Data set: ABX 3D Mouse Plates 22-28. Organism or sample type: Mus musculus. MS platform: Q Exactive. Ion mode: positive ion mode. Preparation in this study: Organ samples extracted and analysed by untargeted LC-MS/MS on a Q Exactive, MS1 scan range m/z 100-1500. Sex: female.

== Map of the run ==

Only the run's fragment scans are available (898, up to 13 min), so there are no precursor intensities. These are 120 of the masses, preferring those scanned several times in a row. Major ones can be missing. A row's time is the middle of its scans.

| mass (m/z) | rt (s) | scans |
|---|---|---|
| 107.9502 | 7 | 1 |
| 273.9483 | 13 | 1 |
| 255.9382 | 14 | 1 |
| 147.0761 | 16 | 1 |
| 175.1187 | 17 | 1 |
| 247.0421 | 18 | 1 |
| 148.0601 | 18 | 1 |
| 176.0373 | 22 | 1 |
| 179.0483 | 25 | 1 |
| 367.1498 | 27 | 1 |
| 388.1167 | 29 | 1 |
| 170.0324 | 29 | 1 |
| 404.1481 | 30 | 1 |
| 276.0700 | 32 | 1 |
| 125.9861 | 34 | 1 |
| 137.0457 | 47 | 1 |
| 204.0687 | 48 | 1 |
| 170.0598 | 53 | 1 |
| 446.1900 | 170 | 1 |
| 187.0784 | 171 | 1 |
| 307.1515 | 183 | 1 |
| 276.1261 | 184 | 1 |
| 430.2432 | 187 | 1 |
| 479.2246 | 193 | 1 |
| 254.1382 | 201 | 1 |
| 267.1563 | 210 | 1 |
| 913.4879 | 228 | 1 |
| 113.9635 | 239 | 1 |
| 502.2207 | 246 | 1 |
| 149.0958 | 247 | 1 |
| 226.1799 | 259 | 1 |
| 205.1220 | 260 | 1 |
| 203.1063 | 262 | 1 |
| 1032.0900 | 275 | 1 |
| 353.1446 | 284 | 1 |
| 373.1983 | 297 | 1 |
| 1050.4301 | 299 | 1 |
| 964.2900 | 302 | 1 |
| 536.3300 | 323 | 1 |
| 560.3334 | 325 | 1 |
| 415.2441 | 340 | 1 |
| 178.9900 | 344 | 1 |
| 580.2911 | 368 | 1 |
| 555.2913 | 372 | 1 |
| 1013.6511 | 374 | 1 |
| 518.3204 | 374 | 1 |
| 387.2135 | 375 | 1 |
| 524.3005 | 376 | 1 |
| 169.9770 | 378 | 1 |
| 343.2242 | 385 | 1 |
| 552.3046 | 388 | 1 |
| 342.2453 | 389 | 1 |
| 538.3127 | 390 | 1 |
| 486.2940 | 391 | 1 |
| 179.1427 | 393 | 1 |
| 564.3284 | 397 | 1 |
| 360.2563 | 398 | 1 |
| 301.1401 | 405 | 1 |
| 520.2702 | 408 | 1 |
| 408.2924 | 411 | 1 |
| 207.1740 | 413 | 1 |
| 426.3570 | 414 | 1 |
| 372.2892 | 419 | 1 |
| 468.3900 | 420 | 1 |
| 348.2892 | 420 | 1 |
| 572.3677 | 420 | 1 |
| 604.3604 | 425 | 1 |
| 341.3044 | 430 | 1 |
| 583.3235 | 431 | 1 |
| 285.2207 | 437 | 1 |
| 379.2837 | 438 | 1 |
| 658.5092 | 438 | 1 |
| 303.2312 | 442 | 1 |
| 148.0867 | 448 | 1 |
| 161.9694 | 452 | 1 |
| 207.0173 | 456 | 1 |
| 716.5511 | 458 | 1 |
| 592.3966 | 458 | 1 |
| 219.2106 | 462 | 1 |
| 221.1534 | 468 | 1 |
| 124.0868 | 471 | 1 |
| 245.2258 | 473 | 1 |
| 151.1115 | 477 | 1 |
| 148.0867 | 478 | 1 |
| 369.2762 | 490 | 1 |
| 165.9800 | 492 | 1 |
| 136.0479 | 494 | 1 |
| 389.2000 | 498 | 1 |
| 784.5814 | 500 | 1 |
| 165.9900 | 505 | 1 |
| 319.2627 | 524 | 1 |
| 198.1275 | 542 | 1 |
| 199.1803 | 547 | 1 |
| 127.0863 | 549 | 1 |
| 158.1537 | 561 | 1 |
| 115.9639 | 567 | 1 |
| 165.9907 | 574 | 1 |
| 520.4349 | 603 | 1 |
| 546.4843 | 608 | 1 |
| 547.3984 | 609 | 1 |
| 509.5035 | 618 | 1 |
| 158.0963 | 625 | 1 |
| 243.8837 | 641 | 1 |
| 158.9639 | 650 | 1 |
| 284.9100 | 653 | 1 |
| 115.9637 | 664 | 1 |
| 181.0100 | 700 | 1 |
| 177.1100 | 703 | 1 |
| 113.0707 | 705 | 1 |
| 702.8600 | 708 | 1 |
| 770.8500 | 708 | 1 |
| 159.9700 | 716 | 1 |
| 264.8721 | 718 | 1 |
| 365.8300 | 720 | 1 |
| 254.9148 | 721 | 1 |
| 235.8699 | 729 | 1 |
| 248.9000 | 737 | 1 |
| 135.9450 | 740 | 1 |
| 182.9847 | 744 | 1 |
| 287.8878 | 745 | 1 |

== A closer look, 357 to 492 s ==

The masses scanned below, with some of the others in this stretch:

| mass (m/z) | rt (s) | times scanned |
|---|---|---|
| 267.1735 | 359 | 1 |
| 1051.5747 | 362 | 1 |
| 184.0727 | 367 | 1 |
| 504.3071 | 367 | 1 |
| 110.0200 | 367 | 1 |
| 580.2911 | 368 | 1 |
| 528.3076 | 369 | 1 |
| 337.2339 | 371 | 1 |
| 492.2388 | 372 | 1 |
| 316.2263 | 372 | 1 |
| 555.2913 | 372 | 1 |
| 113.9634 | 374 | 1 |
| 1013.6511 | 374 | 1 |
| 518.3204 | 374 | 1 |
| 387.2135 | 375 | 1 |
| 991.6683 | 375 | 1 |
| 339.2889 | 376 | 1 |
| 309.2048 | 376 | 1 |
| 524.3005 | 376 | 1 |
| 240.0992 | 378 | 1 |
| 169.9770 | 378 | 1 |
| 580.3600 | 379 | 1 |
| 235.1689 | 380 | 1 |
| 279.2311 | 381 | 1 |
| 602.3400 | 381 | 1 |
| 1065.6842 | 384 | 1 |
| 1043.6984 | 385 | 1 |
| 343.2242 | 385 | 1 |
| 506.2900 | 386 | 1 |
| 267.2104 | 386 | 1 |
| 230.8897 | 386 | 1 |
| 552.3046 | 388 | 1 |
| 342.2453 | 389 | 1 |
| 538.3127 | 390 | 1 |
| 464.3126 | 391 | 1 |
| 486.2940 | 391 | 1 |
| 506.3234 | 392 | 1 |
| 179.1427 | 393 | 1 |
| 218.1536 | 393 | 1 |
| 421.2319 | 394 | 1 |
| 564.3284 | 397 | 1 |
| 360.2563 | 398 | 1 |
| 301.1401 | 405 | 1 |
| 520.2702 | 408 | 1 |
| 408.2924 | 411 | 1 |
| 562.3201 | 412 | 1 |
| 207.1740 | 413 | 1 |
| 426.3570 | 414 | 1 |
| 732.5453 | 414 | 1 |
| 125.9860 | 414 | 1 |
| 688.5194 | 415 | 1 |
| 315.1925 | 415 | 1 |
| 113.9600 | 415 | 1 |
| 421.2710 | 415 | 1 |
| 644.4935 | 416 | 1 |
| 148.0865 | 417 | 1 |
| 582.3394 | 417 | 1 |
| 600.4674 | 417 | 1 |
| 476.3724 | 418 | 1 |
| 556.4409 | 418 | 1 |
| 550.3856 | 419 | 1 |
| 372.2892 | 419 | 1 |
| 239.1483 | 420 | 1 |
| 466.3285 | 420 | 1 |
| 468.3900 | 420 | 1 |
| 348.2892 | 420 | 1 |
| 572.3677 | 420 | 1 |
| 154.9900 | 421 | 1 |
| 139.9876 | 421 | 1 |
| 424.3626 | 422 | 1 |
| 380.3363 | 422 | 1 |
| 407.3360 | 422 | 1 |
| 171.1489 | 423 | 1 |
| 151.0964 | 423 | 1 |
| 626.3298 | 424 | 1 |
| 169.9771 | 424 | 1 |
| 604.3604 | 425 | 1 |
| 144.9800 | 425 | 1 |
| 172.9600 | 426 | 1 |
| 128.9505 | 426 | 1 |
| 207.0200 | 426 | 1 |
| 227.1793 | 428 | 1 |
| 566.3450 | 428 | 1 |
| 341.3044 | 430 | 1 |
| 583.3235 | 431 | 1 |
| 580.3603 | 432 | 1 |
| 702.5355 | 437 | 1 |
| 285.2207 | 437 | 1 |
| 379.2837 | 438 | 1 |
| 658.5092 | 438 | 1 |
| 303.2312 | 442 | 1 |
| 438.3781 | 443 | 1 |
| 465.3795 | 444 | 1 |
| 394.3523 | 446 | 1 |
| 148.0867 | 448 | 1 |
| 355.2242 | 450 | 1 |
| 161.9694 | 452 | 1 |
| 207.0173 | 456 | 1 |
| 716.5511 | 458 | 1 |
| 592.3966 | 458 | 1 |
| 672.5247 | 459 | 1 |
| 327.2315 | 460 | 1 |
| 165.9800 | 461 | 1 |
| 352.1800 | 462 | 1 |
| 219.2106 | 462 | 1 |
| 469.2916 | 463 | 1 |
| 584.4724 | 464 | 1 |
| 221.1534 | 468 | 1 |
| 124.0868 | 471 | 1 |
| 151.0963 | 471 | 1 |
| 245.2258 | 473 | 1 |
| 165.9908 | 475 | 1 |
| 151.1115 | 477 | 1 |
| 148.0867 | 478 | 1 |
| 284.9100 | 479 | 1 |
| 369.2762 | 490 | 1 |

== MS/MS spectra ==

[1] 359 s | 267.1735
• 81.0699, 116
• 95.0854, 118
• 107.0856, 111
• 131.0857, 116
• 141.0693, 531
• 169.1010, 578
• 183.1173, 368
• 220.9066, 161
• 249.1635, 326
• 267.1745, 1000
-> Peaks explained: 249.1635 C19H21+, 183.1173 C14H15+, 169.1010 C13H13+, 141.0693 C11H9+, 95.0854 C7H11+, 81.0699 C6H9+. Composition C19H23O+; not identified further.

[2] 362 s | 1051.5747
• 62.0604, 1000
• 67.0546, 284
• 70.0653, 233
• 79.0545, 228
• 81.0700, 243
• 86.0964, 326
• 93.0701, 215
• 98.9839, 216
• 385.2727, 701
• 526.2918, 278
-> Fragments: 86.0964 C5H12N+, 81.0700 C6H9+, 79.0545 C6H7+, 70.0653 C4H8N+, 67.0546 C5H7+, 62.0604 C2H8NO+. Tentative composition C54H89N2O14P2+.

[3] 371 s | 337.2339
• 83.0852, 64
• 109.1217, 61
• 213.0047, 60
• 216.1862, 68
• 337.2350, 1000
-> Tentative composition C18H34NaO4+. Another ion of the same compound would help confirm this.

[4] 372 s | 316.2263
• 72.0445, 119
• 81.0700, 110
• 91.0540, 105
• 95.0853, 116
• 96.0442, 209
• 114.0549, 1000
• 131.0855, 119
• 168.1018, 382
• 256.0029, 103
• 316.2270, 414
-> Tentative composition C20H30NO2+.

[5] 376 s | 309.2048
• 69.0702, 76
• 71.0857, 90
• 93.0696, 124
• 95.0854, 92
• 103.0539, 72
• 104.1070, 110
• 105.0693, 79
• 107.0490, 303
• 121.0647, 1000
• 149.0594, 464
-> Tentative composition C18H29O4+. This scan alone may not settle the call.

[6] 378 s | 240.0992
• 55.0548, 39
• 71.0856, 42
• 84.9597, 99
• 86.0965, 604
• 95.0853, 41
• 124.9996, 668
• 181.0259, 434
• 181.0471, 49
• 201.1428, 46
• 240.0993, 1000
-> Assigned product ions: 181.0259 C5H10O5P+, 124.9996 C2H6O4P+, 86.0965 C5H12N+, 71.0856 C5H11+. Composition C8H19NO5P+; not identified further. May be an in-source fragment.

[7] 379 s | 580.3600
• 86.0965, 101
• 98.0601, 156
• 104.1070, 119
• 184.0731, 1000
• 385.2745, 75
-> Assigned ions: 184.0731 C5H15NO4P+, 104.1070 C5H14NO+, 98.0601 C5H8NO+. Ion C28H55NO9P+, likely [M+H]+ of C28H54NO9P; structure open.

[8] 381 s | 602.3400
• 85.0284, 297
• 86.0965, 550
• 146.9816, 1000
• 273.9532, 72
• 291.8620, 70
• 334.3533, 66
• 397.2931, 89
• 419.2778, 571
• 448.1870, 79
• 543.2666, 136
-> Appears at about the same time as scan 7, and together they fit one molecule, C28H54NO9P, as [M+H]+ there and [M+Na]+ here. Neutral losses: C3H9N to 543.2666. Tentatively the lipid PC 20:1;O (C28H54NO9P, [M+Na]+).

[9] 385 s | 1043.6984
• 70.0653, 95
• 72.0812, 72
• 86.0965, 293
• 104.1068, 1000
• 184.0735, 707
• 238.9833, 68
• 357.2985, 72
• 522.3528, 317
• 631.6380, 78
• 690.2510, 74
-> Composition C52H105N2O14P2+; not identified further. Likely class: Glycerophospholipids.

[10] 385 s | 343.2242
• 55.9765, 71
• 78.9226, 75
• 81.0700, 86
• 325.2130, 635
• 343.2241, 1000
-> Assigned ions: 325.2130 C20H30NaO2+, 81.0700 C6H9+. Composition C20H32NaO3+; not identified further.
Ranked candidates for C20H32O3 [M+Na]+: C=CC(C)(O)CCC1(C)C(C)CCC2(C)C(C)=C(C(=O)O)CC21 0.12; C=CC(C)(O)CCC1=C(C)CCC2C(C)(C(=O)O)CCCC12C 0.03; not listed 0.85

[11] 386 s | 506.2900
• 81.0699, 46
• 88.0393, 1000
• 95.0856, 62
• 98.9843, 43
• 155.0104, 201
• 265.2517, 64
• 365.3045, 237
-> Fragments with one fitting formula: 95.0856 C7H11+, 88.0393 C3H6NO2+. Candidate ion formulas, none certain: C26H45NNaO5S+ 0.10. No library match.

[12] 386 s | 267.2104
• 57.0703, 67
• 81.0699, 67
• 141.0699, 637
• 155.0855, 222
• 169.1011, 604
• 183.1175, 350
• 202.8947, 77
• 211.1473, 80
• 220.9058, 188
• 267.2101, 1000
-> Composition C20H27+; not identified further.

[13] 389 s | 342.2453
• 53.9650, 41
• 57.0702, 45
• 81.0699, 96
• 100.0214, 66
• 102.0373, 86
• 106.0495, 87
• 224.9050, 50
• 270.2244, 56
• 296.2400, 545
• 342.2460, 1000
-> Tentative composition C19H36NO2S+.
Ranked candidates for C19H35NO2S [M+H]+: 2-(3-isothiocyanatopropyl)-5-methyltetradecanoic acid, CCCCCCCCCC(C)CCC(CCCN=C=S)C(=O)O 0.11; 2-(3-isothiocyanatopropyl)pentadecanoic acid, CCCCCCCCCCCCCC(CCCN=C=S)C(=O)O 0.04; not listed 0.85

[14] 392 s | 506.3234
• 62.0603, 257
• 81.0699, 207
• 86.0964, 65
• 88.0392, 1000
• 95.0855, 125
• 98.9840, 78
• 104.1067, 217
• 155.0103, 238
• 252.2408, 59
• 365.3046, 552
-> Peaks explained: 365.3046 C23H41O3+, 88.0392 C3H6NO2+. Composition C25H49NO7P+; not identified further. Likely class: Glycerophospholipids.

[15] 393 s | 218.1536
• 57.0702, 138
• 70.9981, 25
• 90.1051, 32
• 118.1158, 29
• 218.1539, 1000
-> Composition C14H20NO+; not identified further.

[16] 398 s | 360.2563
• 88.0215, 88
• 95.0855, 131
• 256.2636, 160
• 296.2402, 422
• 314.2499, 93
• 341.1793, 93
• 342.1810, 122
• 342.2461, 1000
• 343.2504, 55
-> Fragment formulas: 342.2461 C19H36NO2S+, 296.2402 C18H34NS+, 256.2636 C16H34NO+, 95.0855 C7H11+. Ion C19H38NO3S+, likely [M+H]+ of C19H37NO3S; structure open.

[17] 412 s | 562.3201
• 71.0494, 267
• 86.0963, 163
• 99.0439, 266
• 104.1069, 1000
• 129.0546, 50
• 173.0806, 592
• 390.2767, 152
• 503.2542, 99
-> Fragments with one fitting formula: 173.0806 C8H13O4+, 104.1069 C5H14NO+, 99.0439 C5H7O2+, 86.0963 C5H12N+, 71.0494 C4H7O+. Candidate ion formulas, none certain: C27H48NO11+ 0.32. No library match.

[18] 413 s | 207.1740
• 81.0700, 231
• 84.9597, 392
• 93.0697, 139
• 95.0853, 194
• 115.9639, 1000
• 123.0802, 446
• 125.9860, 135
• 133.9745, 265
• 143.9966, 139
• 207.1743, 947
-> Composition C14H23O+; not identified further.

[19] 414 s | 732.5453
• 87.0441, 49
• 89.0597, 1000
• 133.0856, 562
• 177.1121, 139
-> Peaks explained: 177.1121 C8H17O4+, 133.0856 C6H13O3+, 89.0597 C4H9O2+, 87.0441 C4H7O2+. [M+NH4]+ of C36H74O13; a weak lead is CCCCCCCCCCCCOCCOCCOCCOCCOCCOCCOCCOCCOCCOCCOCCOCCO or something close to it. Likely class: Organooxygen compounds.

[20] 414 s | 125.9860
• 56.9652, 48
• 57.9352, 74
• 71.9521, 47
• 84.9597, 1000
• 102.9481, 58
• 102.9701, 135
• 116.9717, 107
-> Reads as inorganic or metal-containing ion.

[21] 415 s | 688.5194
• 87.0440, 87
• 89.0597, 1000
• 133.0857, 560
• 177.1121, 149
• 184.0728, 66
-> Ion C34H74NO12+, likely [M+NH4]+ of C34H70O12; structure open.
Ranked candidates for C34H70O12 [M+NH4]+: CCCCCCCCCCCCOCCOCCOCCOCCOCCOCCOCCOCCOCCOCCOCCO 0.36; CCCCCCCCCCC(C)OCCOCCOCCOCCOCCOCCOCCOCCOCCOCCOCCO (in silico) 0.04; not listed 0.60

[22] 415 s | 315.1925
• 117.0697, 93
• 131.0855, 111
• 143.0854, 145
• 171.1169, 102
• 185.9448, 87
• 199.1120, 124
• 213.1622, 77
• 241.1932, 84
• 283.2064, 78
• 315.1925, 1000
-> Neutral losses: C2H2O3 to 241.1932. Composition C18H28NaO3+; not identified further. Another ion of the same compound would help confirm this.

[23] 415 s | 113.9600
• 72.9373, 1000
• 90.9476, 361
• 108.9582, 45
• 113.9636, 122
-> Reads as inorganic or metal-containing ion.

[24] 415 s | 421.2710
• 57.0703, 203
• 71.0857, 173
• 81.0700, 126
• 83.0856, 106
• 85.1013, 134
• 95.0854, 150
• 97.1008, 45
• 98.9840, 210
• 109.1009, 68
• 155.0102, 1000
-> Fragment formulas: 155.0102 C3H8O5P+, 98.9840 H4O4P+, 71.0857 C5H11+, 57.0703 C4H9+. Tentative composition C21H42O6P+.
Ranked candidates for C21H41O6P [M+H]+: CPA(18:0/0:0), CCCCCCCCCCCCCCCCCC(=O)OCC1COP(=O)(O)O1 0.41; not listed 0.59

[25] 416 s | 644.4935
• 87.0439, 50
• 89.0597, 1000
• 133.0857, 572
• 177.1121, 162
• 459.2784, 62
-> Assigned ions: 459.2784 C20H43O11+, 177.1121 C8H17O4+, 133.0857 C6H13O3+, 89.0597 C4H9O2+, 87.0439 C4H7O2+. Ion C32H70NO11+, likely [M+NH4]+ of C32H66O11; structure open.
Ranked candidates for C32H66O11 [M+NH4]+: CCCCCCCCCCCCOCCOCCOCCOCCOCCOCCOCCOCCOCCOCCO 0.37; CC(C)CC(C)CC(CC(C)C)OCCOCCOCCOCCOCCOCCOCCOCCOCCOCCO 0.06; CCCCCCCCCCC(C)OCCOCCOCCOCCOCCOCCOCCOCCOCCOCCO (in silico) 0.04; not listed 0.53

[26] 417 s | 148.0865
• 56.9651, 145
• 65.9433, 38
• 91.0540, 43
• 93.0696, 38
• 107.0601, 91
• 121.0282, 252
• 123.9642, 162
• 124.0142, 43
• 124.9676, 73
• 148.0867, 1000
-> Assigned ions: 107.0601 C6H7N2+, 93.0696 C7H9+, 91.0540 C7H7+. Tentative composition C8H10N3+.

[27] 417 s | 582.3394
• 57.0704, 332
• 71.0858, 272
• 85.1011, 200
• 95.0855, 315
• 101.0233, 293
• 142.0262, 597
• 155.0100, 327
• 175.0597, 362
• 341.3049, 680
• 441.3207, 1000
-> Neutral losses: C2H8NO4P to 441.3207. Tentatively the lipid PE 22:1;O2 (C27H52NO10P, [M+H]+).

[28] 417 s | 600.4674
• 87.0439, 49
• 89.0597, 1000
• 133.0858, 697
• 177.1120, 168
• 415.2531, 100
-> Likely Polidocanol, CCCCCCCCCCCCOCCOCCOCCOCCOCCOCCOCCOCCOCCO or a close isomer (C30H62O10, [M+NH4]+).

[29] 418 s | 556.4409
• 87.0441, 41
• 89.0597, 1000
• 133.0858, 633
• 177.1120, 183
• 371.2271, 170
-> Likely Octaethylene glycol monododecyl ether, CCCCCCCCCCCCOCCOCCOCCOCCOCCOCCOCCOCCO or a close isomer (C28H58O9, [M+NH4]+).

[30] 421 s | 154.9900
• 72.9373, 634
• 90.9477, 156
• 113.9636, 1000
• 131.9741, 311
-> Reads as inorganic or metal-containing ion.

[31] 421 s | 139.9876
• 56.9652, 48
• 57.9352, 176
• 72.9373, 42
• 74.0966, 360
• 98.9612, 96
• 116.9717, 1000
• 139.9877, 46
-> Reads as inorganic or metal-containing ion.

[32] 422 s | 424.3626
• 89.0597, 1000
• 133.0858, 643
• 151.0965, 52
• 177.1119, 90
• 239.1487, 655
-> Likely Laureth-5, CCCCCCCCCCCCOCCOCCOCCOCCOCCO or a close isomer (C22H46O6, [M+NH4]+).
Ranked candidates for C22H46O6 [M+NH4]+: Laureth-5, CCCCCCCCCCCCOCCOCCOCCOCCOCCO 0.49; CCCCCCCCCCC(C)OCCOCCOCCOCCOCCO 0.17; CCCCCCCCCC(CC)OCCOCCOCCOCCOCCO 0.09; CCCCCCCC(CCCC)OCCOCCOCCOCCOCCO 0.04; not listed 0.21

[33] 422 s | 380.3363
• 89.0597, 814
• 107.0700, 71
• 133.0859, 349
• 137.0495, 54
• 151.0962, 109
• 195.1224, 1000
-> Fragments: 195.1224 C8H19O5+, 151.0962 C6H15O4+, 107.0700 C4H11O3+. [M+NH4]+ of C20H42O5; a weak lead is 3,6,9,12-Tetraoxatetracosan-1-ol, CCCCCCCCCCCCOCCOCCOCCOCCO or something close to it.

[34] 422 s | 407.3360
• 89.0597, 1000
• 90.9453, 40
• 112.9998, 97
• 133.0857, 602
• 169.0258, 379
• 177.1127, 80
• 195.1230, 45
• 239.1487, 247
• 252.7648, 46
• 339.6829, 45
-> Comes out with scan 32, and together they fit one molecule, C22H46O6, as [M+NH4]+ there and [M+H]+ here. Fragment formulas: 239.1487 C10H23O6+, 195.1230 C8H19O5+. [M+H]+ of C22H46O6; a weak lead is Laureth-5, CCCCCCCCCCCCOCCOCCOCCOCCOCCO or something close to it.

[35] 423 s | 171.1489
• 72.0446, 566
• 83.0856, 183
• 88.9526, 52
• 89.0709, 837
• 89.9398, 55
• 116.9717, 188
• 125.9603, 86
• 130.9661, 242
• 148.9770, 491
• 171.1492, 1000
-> Peaks explained: 89.0709 C3H9N2O+, 83.0856 C6H11+, 72.0446 C3H6NO+. [M+H]+ of C9H18N2O; best candidate, uncertain: 3-Cyclohexyl-1,1-dimethylurea, CN(C)C(=O)NC1CCCCC1.
Ranked candidates for C9H18N2O [M+H]+: 3-Cyclohexyl-1,1-dimethylurea, CN(C)C(=O)NC1CCCCC1 0.58; not listed 0.42

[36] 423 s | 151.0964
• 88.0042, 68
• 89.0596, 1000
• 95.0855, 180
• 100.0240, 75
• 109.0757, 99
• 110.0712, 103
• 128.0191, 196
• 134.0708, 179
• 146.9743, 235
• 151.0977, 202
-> Likely Triethylene glycol, OCCOCCOCCO (C6H14O4, [M+H]+).
Ranked candidates for C6H14O4 [M+H]+: Triethylene glycol, OCCOCCOCCO 0.79; not listed 0.21

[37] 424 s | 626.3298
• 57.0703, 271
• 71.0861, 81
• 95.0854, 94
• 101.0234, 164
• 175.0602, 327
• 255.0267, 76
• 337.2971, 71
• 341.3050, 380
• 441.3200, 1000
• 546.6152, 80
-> Tentative composition C28H53NO12P+. This scan alone may not settle the call.

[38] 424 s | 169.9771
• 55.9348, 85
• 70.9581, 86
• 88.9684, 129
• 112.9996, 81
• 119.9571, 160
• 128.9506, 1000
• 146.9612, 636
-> Reads as inorganic or metal-containing ion.

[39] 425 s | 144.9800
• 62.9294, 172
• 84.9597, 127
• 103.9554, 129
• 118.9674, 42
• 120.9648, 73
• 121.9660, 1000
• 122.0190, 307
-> Reads as inorganic or metal-containing ion.

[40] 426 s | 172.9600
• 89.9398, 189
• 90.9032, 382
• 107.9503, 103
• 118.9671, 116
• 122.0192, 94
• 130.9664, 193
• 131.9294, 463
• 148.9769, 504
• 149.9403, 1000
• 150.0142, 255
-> Reads as inorganic or metal-containing ion.

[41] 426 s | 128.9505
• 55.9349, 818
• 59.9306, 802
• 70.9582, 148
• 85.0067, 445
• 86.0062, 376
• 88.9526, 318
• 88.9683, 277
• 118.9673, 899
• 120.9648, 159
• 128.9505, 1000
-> Reads as inorganic or metal-containing ion.

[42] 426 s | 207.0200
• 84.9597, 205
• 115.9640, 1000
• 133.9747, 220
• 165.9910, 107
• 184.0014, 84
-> Reads as inorganic or metal-containing ion.

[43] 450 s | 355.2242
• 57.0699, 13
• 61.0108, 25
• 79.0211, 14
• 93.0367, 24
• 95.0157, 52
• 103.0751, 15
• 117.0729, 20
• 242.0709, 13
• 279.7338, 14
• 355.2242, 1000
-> Composition C21H32NaO3+; not identified further. Another ion of the same compound would help confirm this.

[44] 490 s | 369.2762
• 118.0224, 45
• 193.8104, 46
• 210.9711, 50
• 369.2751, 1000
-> Composition C23H38NaO2+; not identified further. Another ion of the same compound would help confirm this.

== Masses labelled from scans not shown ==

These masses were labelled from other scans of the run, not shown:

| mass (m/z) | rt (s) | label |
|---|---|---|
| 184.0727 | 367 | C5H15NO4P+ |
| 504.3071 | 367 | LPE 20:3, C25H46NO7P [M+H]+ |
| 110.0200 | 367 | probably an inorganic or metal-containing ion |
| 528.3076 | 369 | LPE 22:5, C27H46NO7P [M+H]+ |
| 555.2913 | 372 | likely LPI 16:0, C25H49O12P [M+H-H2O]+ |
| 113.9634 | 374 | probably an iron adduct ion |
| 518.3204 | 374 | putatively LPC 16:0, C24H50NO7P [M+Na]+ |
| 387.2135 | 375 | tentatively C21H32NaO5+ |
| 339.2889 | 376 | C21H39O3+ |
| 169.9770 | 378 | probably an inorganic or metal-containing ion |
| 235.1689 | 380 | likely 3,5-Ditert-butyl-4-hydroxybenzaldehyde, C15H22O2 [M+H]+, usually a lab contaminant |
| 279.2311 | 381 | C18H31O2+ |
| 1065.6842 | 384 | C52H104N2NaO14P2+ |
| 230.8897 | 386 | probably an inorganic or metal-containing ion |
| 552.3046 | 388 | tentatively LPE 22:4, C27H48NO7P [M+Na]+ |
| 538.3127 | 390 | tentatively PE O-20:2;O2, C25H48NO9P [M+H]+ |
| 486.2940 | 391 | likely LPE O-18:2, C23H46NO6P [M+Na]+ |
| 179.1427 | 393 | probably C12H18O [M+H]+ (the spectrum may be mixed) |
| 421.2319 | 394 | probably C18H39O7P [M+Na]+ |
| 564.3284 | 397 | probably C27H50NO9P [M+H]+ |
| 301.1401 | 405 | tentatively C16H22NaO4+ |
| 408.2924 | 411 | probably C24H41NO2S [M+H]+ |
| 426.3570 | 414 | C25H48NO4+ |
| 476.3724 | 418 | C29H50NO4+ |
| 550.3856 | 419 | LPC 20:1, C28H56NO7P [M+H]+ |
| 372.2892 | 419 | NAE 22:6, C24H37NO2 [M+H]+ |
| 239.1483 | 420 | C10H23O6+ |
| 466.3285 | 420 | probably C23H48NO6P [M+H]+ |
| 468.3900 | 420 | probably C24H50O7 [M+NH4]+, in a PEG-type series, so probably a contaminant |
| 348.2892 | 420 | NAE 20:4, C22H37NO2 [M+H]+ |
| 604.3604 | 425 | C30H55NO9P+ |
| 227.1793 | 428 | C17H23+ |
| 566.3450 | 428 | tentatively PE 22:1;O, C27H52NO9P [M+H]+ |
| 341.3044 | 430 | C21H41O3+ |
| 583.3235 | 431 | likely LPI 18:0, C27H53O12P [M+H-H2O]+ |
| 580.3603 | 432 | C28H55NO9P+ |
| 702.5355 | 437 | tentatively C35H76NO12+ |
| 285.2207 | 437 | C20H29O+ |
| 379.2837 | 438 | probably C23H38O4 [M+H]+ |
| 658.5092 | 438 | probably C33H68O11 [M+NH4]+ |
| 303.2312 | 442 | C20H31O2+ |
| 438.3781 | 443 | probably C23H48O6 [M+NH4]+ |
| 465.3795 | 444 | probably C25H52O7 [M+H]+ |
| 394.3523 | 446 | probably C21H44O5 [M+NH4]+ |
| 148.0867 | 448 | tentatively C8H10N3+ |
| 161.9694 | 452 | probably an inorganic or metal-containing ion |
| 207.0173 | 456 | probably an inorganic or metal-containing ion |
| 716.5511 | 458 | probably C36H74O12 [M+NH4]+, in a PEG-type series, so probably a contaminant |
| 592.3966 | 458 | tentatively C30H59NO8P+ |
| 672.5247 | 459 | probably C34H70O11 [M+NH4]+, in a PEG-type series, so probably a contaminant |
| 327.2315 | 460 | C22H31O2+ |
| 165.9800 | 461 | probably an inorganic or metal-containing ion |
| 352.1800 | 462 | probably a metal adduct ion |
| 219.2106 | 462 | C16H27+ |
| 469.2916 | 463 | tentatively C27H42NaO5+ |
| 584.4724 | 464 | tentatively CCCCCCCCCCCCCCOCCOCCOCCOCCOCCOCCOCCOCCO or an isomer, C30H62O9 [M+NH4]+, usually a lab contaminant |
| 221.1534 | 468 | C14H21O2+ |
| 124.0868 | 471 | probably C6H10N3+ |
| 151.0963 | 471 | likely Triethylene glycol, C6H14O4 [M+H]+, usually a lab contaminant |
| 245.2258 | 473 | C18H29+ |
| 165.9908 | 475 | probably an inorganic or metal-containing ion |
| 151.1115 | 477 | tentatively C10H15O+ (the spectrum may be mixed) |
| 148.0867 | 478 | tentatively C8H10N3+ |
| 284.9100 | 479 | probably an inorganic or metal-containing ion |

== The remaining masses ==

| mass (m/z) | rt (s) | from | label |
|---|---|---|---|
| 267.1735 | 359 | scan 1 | C19H23O+ |
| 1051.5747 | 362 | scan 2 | tentatively C54H89N2O14P2+ |
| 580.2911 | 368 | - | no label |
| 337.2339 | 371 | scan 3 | tentatively C18H34NaO4+ |
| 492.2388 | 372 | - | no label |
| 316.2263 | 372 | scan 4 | tentatively C20H30NO2+ |
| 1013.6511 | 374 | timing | probably [2M+Na]+ of the molecule that gives 518.3204 (putatively LPC 16:0) |
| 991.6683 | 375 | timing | probably [2M+H]+ of the molecule that gives 518.3204 (putatively LPC 16:0) |
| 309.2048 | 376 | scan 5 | tentatively C18H29O4+ |
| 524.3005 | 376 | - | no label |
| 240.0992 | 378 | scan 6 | C8H19NO5P+ |
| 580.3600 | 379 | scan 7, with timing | probably [M+H]+ of the molecule that gives 602.3400 (tentatively PC 20:1;O) |
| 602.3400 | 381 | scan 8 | tentatively PC 20:1;O, C28H54NO9P [M+Na]+ |
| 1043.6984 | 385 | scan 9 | C52H105N2O14P2+ |
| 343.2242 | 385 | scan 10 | C20H32NaO3+ |
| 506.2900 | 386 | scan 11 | no label |
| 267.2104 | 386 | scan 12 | C20H27+ |
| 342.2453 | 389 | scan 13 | tentatively C19H36NO2S+ |
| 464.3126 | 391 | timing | probably [M+H]+ of the molecule that gives 486.2940 (likely LPE O-18:2) |
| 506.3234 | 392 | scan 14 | C25H49NO7P+ |
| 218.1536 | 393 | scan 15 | C14H20NO+ |
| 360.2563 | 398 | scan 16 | probably C19H37NO3S [M+H]+ |
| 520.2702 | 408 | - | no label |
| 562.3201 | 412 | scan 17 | no label |
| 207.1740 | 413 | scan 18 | probably C14H23O+ |
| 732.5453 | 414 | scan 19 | tentatively CCCCCCCCCCCCOCCOCCOCCOCCOCCOCCOCCOCCOCCOCCOCCOCCO or an isomer, C36H74O13 [M+NH4]+, usually a lab contaminant |
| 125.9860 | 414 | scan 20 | probably an inorganic or metal-containing ion |
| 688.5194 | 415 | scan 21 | probably C34H70O12 [M+NH4]+, in a PEG-type series, so probably a contaminant |
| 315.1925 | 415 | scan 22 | probably C18H28NaO3+ |
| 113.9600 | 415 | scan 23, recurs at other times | probably an inorganic or metal-containing ion (perhaps background, or a peak's tail) |
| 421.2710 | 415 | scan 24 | tentatively C21H42O6P+ |
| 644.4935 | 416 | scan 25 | probably C32H66O11 [M+NH4]+, in a PEG-type series, so probably a contaminant |
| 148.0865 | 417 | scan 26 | tentatively C8H10N3+ |
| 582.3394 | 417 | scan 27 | tentatively PE 22:1;O2, C27H52NO10P [M+H]+ |
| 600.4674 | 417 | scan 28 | likely Polidocanol or an isomer, C30H62O10 [M+NH4]+, usually a lab contaminant |
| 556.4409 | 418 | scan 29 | likely Octaethylene glycol monododecyl ether or an isomer, C28H58O9 [M+NH4]+, usually a lab contaminant |
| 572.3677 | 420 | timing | probably [M+Na]+ of the molecule that gives 550.3856 (LPC 20:1) |
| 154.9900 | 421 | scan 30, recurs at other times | probably an inorganic or metal-containing ion (perhaps background, or a peak's tail) |
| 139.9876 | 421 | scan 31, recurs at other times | probably an inorganic or metal-containing ion (perhaps background, or a peak's tail) |
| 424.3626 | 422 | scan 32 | likely Laureth-5 or an isomer, C22H46O6 [M+NH4]+, usually a lab contaminant |
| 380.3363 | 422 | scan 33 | tentatively 3,6,9,12-Tetraoxatetracosan-1-ol or an isomer, C20H42O5 [M+NH4]+, usually a lab contaminant |
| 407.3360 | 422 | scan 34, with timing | probably [M+H]+ of the molecule that gives 424.3626 (likely Laureth-5 or an isomer), usually a lab contaminant |
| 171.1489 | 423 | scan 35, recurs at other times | tentatively 3-Cyclohexyl-1,1-dimethylurea, C9H18N2O [M+H]+ (perhaps background, or a peak's tail) |
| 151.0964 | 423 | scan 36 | likely Triethylene glycol, C6H14O4 [M+H]+, usually a lab contaminant |
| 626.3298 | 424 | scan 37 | tentatively C28H53NO12P+ |
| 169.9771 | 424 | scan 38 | probably an inorganic or metal-containing ion |
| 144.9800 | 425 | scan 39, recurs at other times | probably an inorganic or metal-containing ion (perhaps background, or a peak's tail) |
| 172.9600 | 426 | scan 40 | probably an inorganic or metal-containing ion |
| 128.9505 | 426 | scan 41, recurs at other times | probably an inorganic or metal-containing ion (perhaps background, or a peak's tail) |
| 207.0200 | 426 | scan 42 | probably an inorganic or metal-containing ion |
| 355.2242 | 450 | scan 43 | probably C21H32NaO3+ |
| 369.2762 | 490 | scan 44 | probably C23H38NaO2+ |

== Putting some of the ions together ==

- At 374 s, 3 masses probably come from one molecule, putatively LPC 16:0 (C24H50NO7P): 518.3204 [M+Na]+, 991.6683 [2M+H]+ and 1013.6511 [2M+Na]+.
- At 381 s, 2 masses probably come from one molecule, tentatively PC 20:1;O (C28H54NO9P): 602.3400 [M+Na]+ and 580.3600 [M+H]+.
- At 391 s, 2 masses probably come from one molecule, likely LPE O-18:2 (C23H46NO6P): 486.2940 [M+Na]+ and 464.3126 [M+H]+.
- At 419 s, 2 masses probably come from one molecule, LPC 20:1 (C28H56NO7P): 550.3856 [M+H]+ and 572.3677 [M+Na]+.
- At 422 s, 2 masses probably come from one molecule, likely Laureth-5 or an isomer (C22H46O6), usually a lab contaminant: 424.3626 [M+NH4]+ and 407.3360 [M+H]+.